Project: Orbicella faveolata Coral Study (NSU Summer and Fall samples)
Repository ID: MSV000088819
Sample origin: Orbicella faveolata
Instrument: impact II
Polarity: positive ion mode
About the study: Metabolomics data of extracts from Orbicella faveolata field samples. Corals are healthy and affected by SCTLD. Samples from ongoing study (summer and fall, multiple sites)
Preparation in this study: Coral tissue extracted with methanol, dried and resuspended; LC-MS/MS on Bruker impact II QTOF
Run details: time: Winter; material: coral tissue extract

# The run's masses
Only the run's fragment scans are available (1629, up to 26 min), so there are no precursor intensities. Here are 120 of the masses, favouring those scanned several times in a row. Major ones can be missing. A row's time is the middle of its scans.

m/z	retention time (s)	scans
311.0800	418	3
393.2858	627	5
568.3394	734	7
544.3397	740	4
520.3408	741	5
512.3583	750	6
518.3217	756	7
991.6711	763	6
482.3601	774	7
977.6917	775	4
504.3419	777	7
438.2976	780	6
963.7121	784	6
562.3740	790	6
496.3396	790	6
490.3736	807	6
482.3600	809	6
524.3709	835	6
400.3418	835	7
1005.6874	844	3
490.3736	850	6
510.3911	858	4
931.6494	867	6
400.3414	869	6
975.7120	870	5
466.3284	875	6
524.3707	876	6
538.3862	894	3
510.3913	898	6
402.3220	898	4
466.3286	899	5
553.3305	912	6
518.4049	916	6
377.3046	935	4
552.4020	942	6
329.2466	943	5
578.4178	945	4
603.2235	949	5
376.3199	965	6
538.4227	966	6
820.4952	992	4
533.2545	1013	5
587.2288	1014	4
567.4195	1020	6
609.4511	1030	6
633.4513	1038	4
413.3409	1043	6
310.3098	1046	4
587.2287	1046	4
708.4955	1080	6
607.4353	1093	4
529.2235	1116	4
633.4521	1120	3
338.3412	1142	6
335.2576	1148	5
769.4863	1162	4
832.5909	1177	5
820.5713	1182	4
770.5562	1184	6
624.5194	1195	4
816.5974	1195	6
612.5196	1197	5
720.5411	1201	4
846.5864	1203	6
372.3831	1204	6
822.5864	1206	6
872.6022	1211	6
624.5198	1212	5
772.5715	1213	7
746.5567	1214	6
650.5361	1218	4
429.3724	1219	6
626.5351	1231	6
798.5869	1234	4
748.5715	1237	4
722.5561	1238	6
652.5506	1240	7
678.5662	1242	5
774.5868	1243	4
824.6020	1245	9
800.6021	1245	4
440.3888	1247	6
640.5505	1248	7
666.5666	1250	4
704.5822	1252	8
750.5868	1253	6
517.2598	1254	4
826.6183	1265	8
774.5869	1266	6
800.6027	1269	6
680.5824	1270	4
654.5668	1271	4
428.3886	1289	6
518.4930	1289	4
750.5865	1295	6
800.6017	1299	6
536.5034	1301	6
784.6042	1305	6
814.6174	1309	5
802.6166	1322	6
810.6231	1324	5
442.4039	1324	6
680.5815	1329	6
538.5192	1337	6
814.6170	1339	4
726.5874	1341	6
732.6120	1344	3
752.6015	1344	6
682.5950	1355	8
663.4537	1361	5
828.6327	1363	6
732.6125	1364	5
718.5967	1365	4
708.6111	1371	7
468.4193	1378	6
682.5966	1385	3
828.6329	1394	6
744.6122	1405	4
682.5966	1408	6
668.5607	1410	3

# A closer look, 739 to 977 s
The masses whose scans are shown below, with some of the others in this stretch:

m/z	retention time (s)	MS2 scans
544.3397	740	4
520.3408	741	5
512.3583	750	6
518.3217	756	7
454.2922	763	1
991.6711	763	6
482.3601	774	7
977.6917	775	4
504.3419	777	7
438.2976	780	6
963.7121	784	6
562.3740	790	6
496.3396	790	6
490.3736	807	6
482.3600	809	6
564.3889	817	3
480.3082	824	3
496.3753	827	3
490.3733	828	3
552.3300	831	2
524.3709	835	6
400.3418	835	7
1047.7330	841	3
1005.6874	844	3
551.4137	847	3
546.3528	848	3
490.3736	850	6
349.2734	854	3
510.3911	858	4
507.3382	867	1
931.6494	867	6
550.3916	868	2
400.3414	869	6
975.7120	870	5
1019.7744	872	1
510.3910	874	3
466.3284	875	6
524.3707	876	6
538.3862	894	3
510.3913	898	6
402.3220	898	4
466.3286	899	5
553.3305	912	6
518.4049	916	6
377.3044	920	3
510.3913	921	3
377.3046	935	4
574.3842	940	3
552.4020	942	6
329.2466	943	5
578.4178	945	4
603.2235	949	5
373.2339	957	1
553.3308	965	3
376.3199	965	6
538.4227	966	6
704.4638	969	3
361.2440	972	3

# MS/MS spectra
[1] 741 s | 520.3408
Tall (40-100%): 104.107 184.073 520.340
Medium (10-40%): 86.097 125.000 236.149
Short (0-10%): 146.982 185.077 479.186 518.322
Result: C26H51NO7P+; most likely C26H50NO7P as [M+H]+. No structure assigned. (p = 0.95). Likely class: Glycerophospholipids.
Assigned peaks: m/z 520.340 C26H51NO7P+ (precursor); m/z 125.000 C2H6O4P+; m/z 104.107 C5H14NO+; m/z 86.097 C5H12N+

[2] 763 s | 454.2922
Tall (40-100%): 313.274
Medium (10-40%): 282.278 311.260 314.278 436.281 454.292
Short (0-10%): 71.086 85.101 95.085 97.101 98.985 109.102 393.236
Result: LPE 16:0, C21H44NO7P, [M+H]+; lysophosphatidylethanolamine by its class-specific fragments. Branching and the place of the chain on the backbone are not determined.
Assigned peaks: m/z 454.292 C21H45NO7P+ (precursor); m/z 436.281 C21H43NO6P+ (H2O lost); m/z 313.274 C19H37O3+ (C2H8NO4P lost); m/z 282.278 C18H36NO+ (C3H9O6P lost); m/z 109.102 C8H13+; m/z 98.985 H4O4P+; m/z 97.101 C7H13+; m/z 95.085 C7H11+; m/z 85.101 C6H13+; m/z 71.086 C5H11+

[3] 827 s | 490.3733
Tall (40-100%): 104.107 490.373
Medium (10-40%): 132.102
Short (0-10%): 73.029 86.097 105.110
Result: Likely LDGCC 16:0, CCCCCCCCCCCCCCCC(=O)OCC(O)COC(OCC[N+](C)(C)C)C(=O)[O-] or a close isomer (C26H51NO7, [M+H]+). (p = 0.84).
Assigned peaks: m/z 490.373 C26H52NO7+ (precursor); m/z 132.102 C6H14NO2+; m/z 104.107 C5H14NO+; m/z 86.097 C5H12N+

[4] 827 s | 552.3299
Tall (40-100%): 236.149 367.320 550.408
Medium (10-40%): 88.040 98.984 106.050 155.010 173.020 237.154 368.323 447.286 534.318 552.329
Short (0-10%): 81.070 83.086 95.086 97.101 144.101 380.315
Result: Tentatively the lipid LPS 20:1 (C26H50NO9P, [M+H]+). (p = 0.65).
Assigned peaks: m/z 552.329 C26H51NO9P+ (precursor); m/z 534.318 C26H49NO8P+ (H2O lost); m/z 447.286 C23H44O6P+ (C3H7NO3 lost); m/z 380.315 C23H42NO3+ (C3H9O6P lost); m/z 367.320 C23H43O3+ (C3H8NO6P lost); m/z 236.149 C10H22NO5+; m/z 173.020 C3H10O6P+; m/z 155.010 C3H8O5P+; m/z 144.101 C7H14NO2+; m/z 106.050 C3H8NO3+; m/z 98.984 H4O4P+; m/z 97.101 C7H13+; m/z 95.086 C7H11+; m/z 88.040 C3H6NO2+; m/z 83.086 C6H11+; m/z 81.070 C6H9+

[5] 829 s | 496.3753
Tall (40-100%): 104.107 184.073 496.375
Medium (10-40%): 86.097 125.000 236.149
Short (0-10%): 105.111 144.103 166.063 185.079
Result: Likely the lipid LPC O-17:0 (C25H54NO6P, [M+H]+). (p = 0.78).
Assigned peaks: m/z 496.375 C25H55NO6P+ (precursor); m/z 166.063 C5H13NO3P+; m/z 125.000 C2H6O4P+; m/z 104.107 C5H14NO+; m/z 86.097 C5H12N+

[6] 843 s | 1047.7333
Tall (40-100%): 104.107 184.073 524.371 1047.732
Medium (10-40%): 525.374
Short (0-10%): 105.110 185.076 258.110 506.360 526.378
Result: Composition C52H109N2O14P2+; not identified further.

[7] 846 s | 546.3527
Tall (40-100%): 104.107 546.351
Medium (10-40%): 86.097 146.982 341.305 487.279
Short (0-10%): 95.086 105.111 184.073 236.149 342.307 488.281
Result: C26H54NNaO7P+; most likely C26H54NO7P as [M+Na]+. No structure assigned. (p = 0.97). Likely class: Glycerophospholipids.
Assigned peaks: m/z 546.351 C26H54NNaO7P+ (precursor); m/z 487.279 C23H45NaO7P+ (C3H9N lost); m/z 341.305 C21H41O3+; m/z 146.982 C2H5NaO4P+; m/z 104.107 C5H14NO+; m/z 86.097 C5H12N+

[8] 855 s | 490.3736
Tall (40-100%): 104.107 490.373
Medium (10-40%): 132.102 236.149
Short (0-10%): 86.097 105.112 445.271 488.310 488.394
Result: Likely LDGCC 16:0, CCCCCCCCCCCCCCCC(=O)OCC(O)COC(OCC[N+](C)(C)C)C(=O)[O-] or a close isomer (C26H51NO7, [M+H]+). (p = 0.82).
Assigned peaks: m/z 490.373 C26H52NO7+ (precursor); m/z 236.149 C10H22NO5+; m/z 132.102 C6H14NO2+; m/z 104.107 C5H14NO+; m/z 86.097 C5H12N+

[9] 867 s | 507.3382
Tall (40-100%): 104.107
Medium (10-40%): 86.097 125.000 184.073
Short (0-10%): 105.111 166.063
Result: Small ions: 104.107 C5H14NO+, 86.097 C5H12N+. Often a marker: 104.107 (choline); isomers are possible.

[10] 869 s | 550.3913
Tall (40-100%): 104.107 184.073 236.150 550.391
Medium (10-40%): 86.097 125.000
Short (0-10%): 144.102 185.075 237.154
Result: Small ions: 104.107 C5H14NO+, 86.097 C5H12N+. Often a marker: 104.107 (choline); isomers are possible.

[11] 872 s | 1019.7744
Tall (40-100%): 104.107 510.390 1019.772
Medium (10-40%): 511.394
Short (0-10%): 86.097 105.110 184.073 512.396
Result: Ion formula probably C52H113N2O12P2+. (p = 0.87).
Assigned peaks: m/z 1019.772 C52H113N2O12P2+ (precursor); m/z 510.390 C26H57NO6P+; m/z 104.107 C5H14NO+

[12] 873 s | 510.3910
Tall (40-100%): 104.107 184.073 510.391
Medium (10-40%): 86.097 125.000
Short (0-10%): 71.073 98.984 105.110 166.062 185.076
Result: C26H56NO6P, seen as [M+H]+: LPC O-18:0. Branching and the place of the chain on the backbone are not determined.
Assigned peaks: m/z 510.391 C26H57NO6P+ (precursor); m/z 166.062 C5H13NO3P+; m/z 125.000 C2H6O4P+; m/z 104.107 C5H14NO+; m/z 98.984 H4O4P+; m/z 86.097 C5H12N+

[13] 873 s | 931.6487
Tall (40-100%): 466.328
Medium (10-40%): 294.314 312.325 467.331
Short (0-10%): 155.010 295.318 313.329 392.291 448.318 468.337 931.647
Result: Ion formula probably C46H97N2O12P2+. (p = 0.80).
Assigned peaks: m/z 931.647 C46H97N2O12P2+ (precursor); m/z 466.328 C23H49NO6P+; m/z 448.318 C23H47NO5P+; m/z 392.291 C20H43NO4P+; m/z 312.325 C20H42NO+; m/z 294.314 C20H40N+; m/z 155.010 C3H8O5P+

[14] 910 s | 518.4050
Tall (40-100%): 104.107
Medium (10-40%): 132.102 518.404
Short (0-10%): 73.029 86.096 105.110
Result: [M+H]+ of C28H55NO7; a weak lead is LDGCC 18:0, CCCCCCCCCCCCCCCCCC(=O)OCC(O)COC(OCC[N+](C)(C)C)C(=O)[O-] or something close to it. (p = 0.61).
Assigned peaks: m/z 518.404 C28H56NO7+ (precursor); m/z 132.102 C6H14NO2+; m/z 104.107 C5H14NO+

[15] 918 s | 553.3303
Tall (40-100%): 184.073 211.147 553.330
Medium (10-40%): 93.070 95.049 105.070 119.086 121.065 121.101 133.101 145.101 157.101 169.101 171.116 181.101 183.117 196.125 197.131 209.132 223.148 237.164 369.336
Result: Candidate ion formulas, none certain: C37H45O4+ 0.76. The first would be C37H44O4 as [M+H]+. Assuming C37H45O4+: fragments: 237.164 C18H21+, 223.148 C17H19+, 211.147 C16H19+, 209.132 C16H17+, 197.131 C15H17+, 183.117 C14H15+, 181.101 C14H13+, 171.116 C13H15+, 169.101 C13H13+, 157.101 C12H13+, 145.101 C11H13+, 133.101 C10H13+, 121.101 C9H13+, 121.065 C8H9O+, 119.086 C9H11+, 105.070 C8H9+, 95.049 C6H7O+, 93.070 C7H9+.

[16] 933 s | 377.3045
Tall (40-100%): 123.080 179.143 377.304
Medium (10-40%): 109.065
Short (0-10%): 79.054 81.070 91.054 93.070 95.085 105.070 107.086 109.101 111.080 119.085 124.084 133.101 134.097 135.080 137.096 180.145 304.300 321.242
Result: C24H41O3+; most likely C24H40O3 as [M+H]+. No structure assigned. (p = 0.83).
Candidates for C24H40O3 [M+H]+, with the chance of each: CCCCCc1oc(C=CCCCCCCCCCCC(=O)O)c(C)c1C (in silico) 14%; other 86%
Assigned peaks: m/z 377.304 C24H41O3+ (precursor); m/z 321.242 C20H33O3+ (C4H8 lost); m/z 179.143 C12H19O+ (C12H22O2 lost); m/z 137.096 C9H13O+; m/z 135.080 C9H11O+; m/z 123.080 C8H11O+; m/z 119.085 C9H11+; m/z 109.101 C8H13+; m/z 109.065 C7H9O+; m/z 107.086 C8H11+; m/z 95.085 C7H11+; m/z 93.070 C7H9+; m/z 81.070 C6H9+

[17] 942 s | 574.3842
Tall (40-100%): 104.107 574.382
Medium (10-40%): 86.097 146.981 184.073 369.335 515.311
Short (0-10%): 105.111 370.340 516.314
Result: C28H58NNaO7P+; most likely C28H58NO7P as [M+Na]+. No structure assigned. (p = 0.97). Likely class: Glycerophospholipids.
Assigned peaks: m/z 574.382 C28H58NNaO7P+ (precursor); m/z 515.311 C25H49NaO7P+ (C3H9N lost); m/z 369.335 C23H45O3+; m/z 146.981 C2H5NaO4P+; m/z 104.107 C5H14NO+; m/z 86.097 C5H12N+

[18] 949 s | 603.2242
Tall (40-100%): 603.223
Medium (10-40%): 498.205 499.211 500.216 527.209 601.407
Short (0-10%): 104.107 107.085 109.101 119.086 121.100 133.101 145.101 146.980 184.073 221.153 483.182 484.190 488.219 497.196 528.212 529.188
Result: Ion formula probably C35H31N4O6+. (p = 0.57).
Candidates for C35H30N4O6 [M+H]+, with the chance of each: C=CC1=C(C)C2=NC1=CC1=C(C)C3=C(O)C(O)(C(=O)OC)C(=C4N=C(C=c5[nH]c(c(C=C)c5C)=C2)C(C)=C4C=CC(=O)O)C3=N1 46%; other 54%
Assigned peaks: m/z 603.223 C35H31N4O6+ (precursor); m/z 529.188 C32H25N4O4+ (C3H6O2 lost); m/z 527.209 C33H27N4O3+ (C2H4O3 lost); m/z 488.219 C33H30NO3+ (C2HN3O3 lost); m/z 484.190 C33H26NO3+ (C2H5N3O3 lost); m/z 146.980 C3HNO6+•; m/z 145.101 C11H13+; m/z 133.101 C10H13+; m/z 121.100 C9H13+; m/z 119.086 C9H11+; m/z 109.101 C8H13+; m/z 107.085 C8H11+; m/z 104.107 C5H14NO+

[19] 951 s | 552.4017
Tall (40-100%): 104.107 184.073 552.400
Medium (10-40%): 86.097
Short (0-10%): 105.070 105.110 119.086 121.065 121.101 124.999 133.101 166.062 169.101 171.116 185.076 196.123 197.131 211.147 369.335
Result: Elutes with scan 17, and together they fit one molecule, C28H58NO7P, as [M+Na]+ there and [M+H]+ here. lysophosphatidylcholine; LPC 20:0; C28H58NO7P; [M+H]+. Branching and the place of the chain on the backbone are not determined.
Assigned peaks: m/z 552.400 C28H59NO7P+ (precursor); m/z 211.147 C9H24O3P+; m/z 124.999 C2H6O4P+; m/z 104.107 C5H14NO+; m/z 86.097 C5H12N+

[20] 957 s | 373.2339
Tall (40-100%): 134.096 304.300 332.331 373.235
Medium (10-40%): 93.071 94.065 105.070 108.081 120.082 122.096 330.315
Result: Small ions: 134.096 C9H12N+, 122.096 C8H12N+, 108.081 C7H10N+, 105.070 C8H9+, 94.065 C6H8N+, 93.071 C7H9+.

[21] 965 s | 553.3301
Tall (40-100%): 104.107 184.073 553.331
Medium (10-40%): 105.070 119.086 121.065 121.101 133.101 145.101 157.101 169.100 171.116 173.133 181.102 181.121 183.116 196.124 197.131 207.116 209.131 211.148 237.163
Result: Small ions: 173.133 C13H17+, 171.116 C13H15+, 157.101 C12H13+, 145.101 C11H13+, 133.101 C10H13+, 121.101 C9H13+, 119.086 C9H11+, 105.070 C8H9+, 104.107 C5H14NO+. Often a marker: 104.107 (choline); isomers are possible.

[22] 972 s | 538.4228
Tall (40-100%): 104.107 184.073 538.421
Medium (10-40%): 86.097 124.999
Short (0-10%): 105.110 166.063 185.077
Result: C28H61NO6P+; most likely C28H60NO6P as [M+H]+. No structure assigned. (p = 0.87). Likely class: Glycerophospholipids.
Assigned peaks: m/z 538.421 C28H61NO6P+ (precursor); m/z 166.063 C5H13NO3P+; m/z 124.999 C2H6O4P+; m/z 104.107 C5H14NO+; m/z 86.097 C5H12N+

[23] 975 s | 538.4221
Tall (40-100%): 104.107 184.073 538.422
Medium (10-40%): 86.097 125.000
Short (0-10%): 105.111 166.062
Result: C28H61NO6P+; most likely C28H60NO6P as [M+H]+. No structure assigned. (p = 0.87). Likely class: Glycerophospholipids.
Assigned peaks: m/z 538.422 C28H61NO6P+ (precursor); m/z 166.062 C5H13NO3P+; m/z 125.000 C2H6O4P+; m/z 104.107 C5H14NO+; m/z 86.097 C5H12N+

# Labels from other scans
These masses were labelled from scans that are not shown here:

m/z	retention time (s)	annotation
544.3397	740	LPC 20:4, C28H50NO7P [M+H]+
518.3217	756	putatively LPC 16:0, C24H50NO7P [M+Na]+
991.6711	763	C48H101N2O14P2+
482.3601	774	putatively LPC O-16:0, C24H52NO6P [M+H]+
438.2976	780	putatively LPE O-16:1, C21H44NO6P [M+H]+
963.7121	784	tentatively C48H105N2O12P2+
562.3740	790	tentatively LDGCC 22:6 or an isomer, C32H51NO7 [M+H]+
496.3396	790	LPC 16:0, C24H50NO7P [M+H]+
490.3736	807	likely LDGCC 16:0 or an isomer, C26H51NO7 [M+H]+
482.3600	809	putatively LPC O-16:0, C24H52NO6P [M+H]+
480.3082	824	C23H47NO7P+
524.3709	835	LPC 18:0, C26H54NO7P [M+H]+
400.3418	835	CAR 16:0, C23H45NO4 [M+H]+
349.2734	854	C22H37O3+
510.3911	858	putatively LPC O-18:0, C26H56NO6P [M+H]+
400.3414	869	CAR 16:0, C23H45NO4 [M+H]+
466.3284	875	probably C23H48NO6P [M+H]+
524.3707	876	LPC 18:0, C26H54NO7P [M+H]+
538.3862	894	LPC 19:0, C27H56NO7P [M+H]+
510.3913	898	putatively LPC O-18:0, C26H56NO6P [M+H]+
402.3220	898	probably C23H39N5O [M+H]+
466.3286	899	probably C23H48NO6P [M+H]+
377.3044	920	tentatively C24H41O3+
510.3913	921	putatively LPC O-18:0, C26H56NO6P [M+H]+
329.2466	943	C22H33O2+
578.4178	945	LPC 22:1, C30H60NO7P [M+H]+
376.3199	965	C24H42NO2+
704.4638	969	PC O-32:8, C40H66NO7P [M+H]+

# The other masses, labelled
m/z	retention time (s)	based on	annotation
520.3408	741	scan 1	probably C26H50NO7P [M+H]+
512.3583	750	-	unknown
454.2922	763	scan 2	LPE 16:0, C21H44NO7P [M+H]+
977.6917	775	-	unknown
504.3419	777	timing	probably [M+Na]+ of the molecule that gives 482.3601 (putatively LPC O-16:0)
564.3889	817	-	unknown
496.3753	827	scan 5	likely LPC O-17:0, C25H54NO6P [M+H]+
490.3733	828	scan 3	likely LDGCC 16:0 or an isomer, C26H51NO7 [M+H]+
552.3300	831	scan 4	tentatively LPS 20:1, C26H50NO9P [M+H]+
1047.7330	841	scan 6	probably C52H109N2O14P2+
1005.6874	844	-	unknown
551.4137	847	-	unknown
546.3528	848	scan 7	probably C26H54NO7P [M+Na]+
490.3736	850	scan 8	likely LDGCC 16:0 or an isomer, C26H51NO7 [M+H]+
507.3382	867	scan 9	unknown
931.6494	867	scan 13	tentatively C46H97N2O12P2+
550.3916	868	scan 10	unknown
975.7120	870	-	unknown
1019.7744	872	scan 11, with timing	probably [2M+H]+ of the molecule that gives 510.3910 (putatively LPC O-18:0)
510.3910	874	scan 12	putatively LPC O-18:0, C26H56NO6P [M+H]+
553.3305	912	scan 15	unknown
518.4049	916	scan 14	tentatively LDGCC 18:0 or an isomer, C28H55NO7 [M+H]+
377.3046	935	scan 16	probably C24H40O3 [M+H]+
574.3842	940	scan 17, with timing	probably [M+Na]+ of the molecule that gives 552.4020 (LPC 20:0)
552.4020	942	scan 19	LPC 20:0, C28H58NO7P [M+H]+
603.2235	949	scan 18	tentatively C35H31N4O6+
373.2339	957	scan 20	unknown
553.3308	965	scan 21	unknown
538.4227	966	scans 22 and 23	probably C28H60NO6P [M+H]+
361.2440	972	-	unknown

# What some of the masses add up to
- At 774 s, 2 masses probably come from one molecule, putatively LPC O-16:0 (C24H52NO6P): 482.3601 [M+H]+ and 504.3419 [M+Na]+.
- At 874 s, 2 masses probably come from one molecule, putatively LPC O-18:0 (C26H56NO6P): 510.3910 [M+H]+ and 1019.7744 [2M+H]+.
- At 942 s, 2 masses probably come from one molecule, LPC 20:0 (C28H58NO7P): 552.4020 [M+H]+ and 574.3842 [M+Na]+.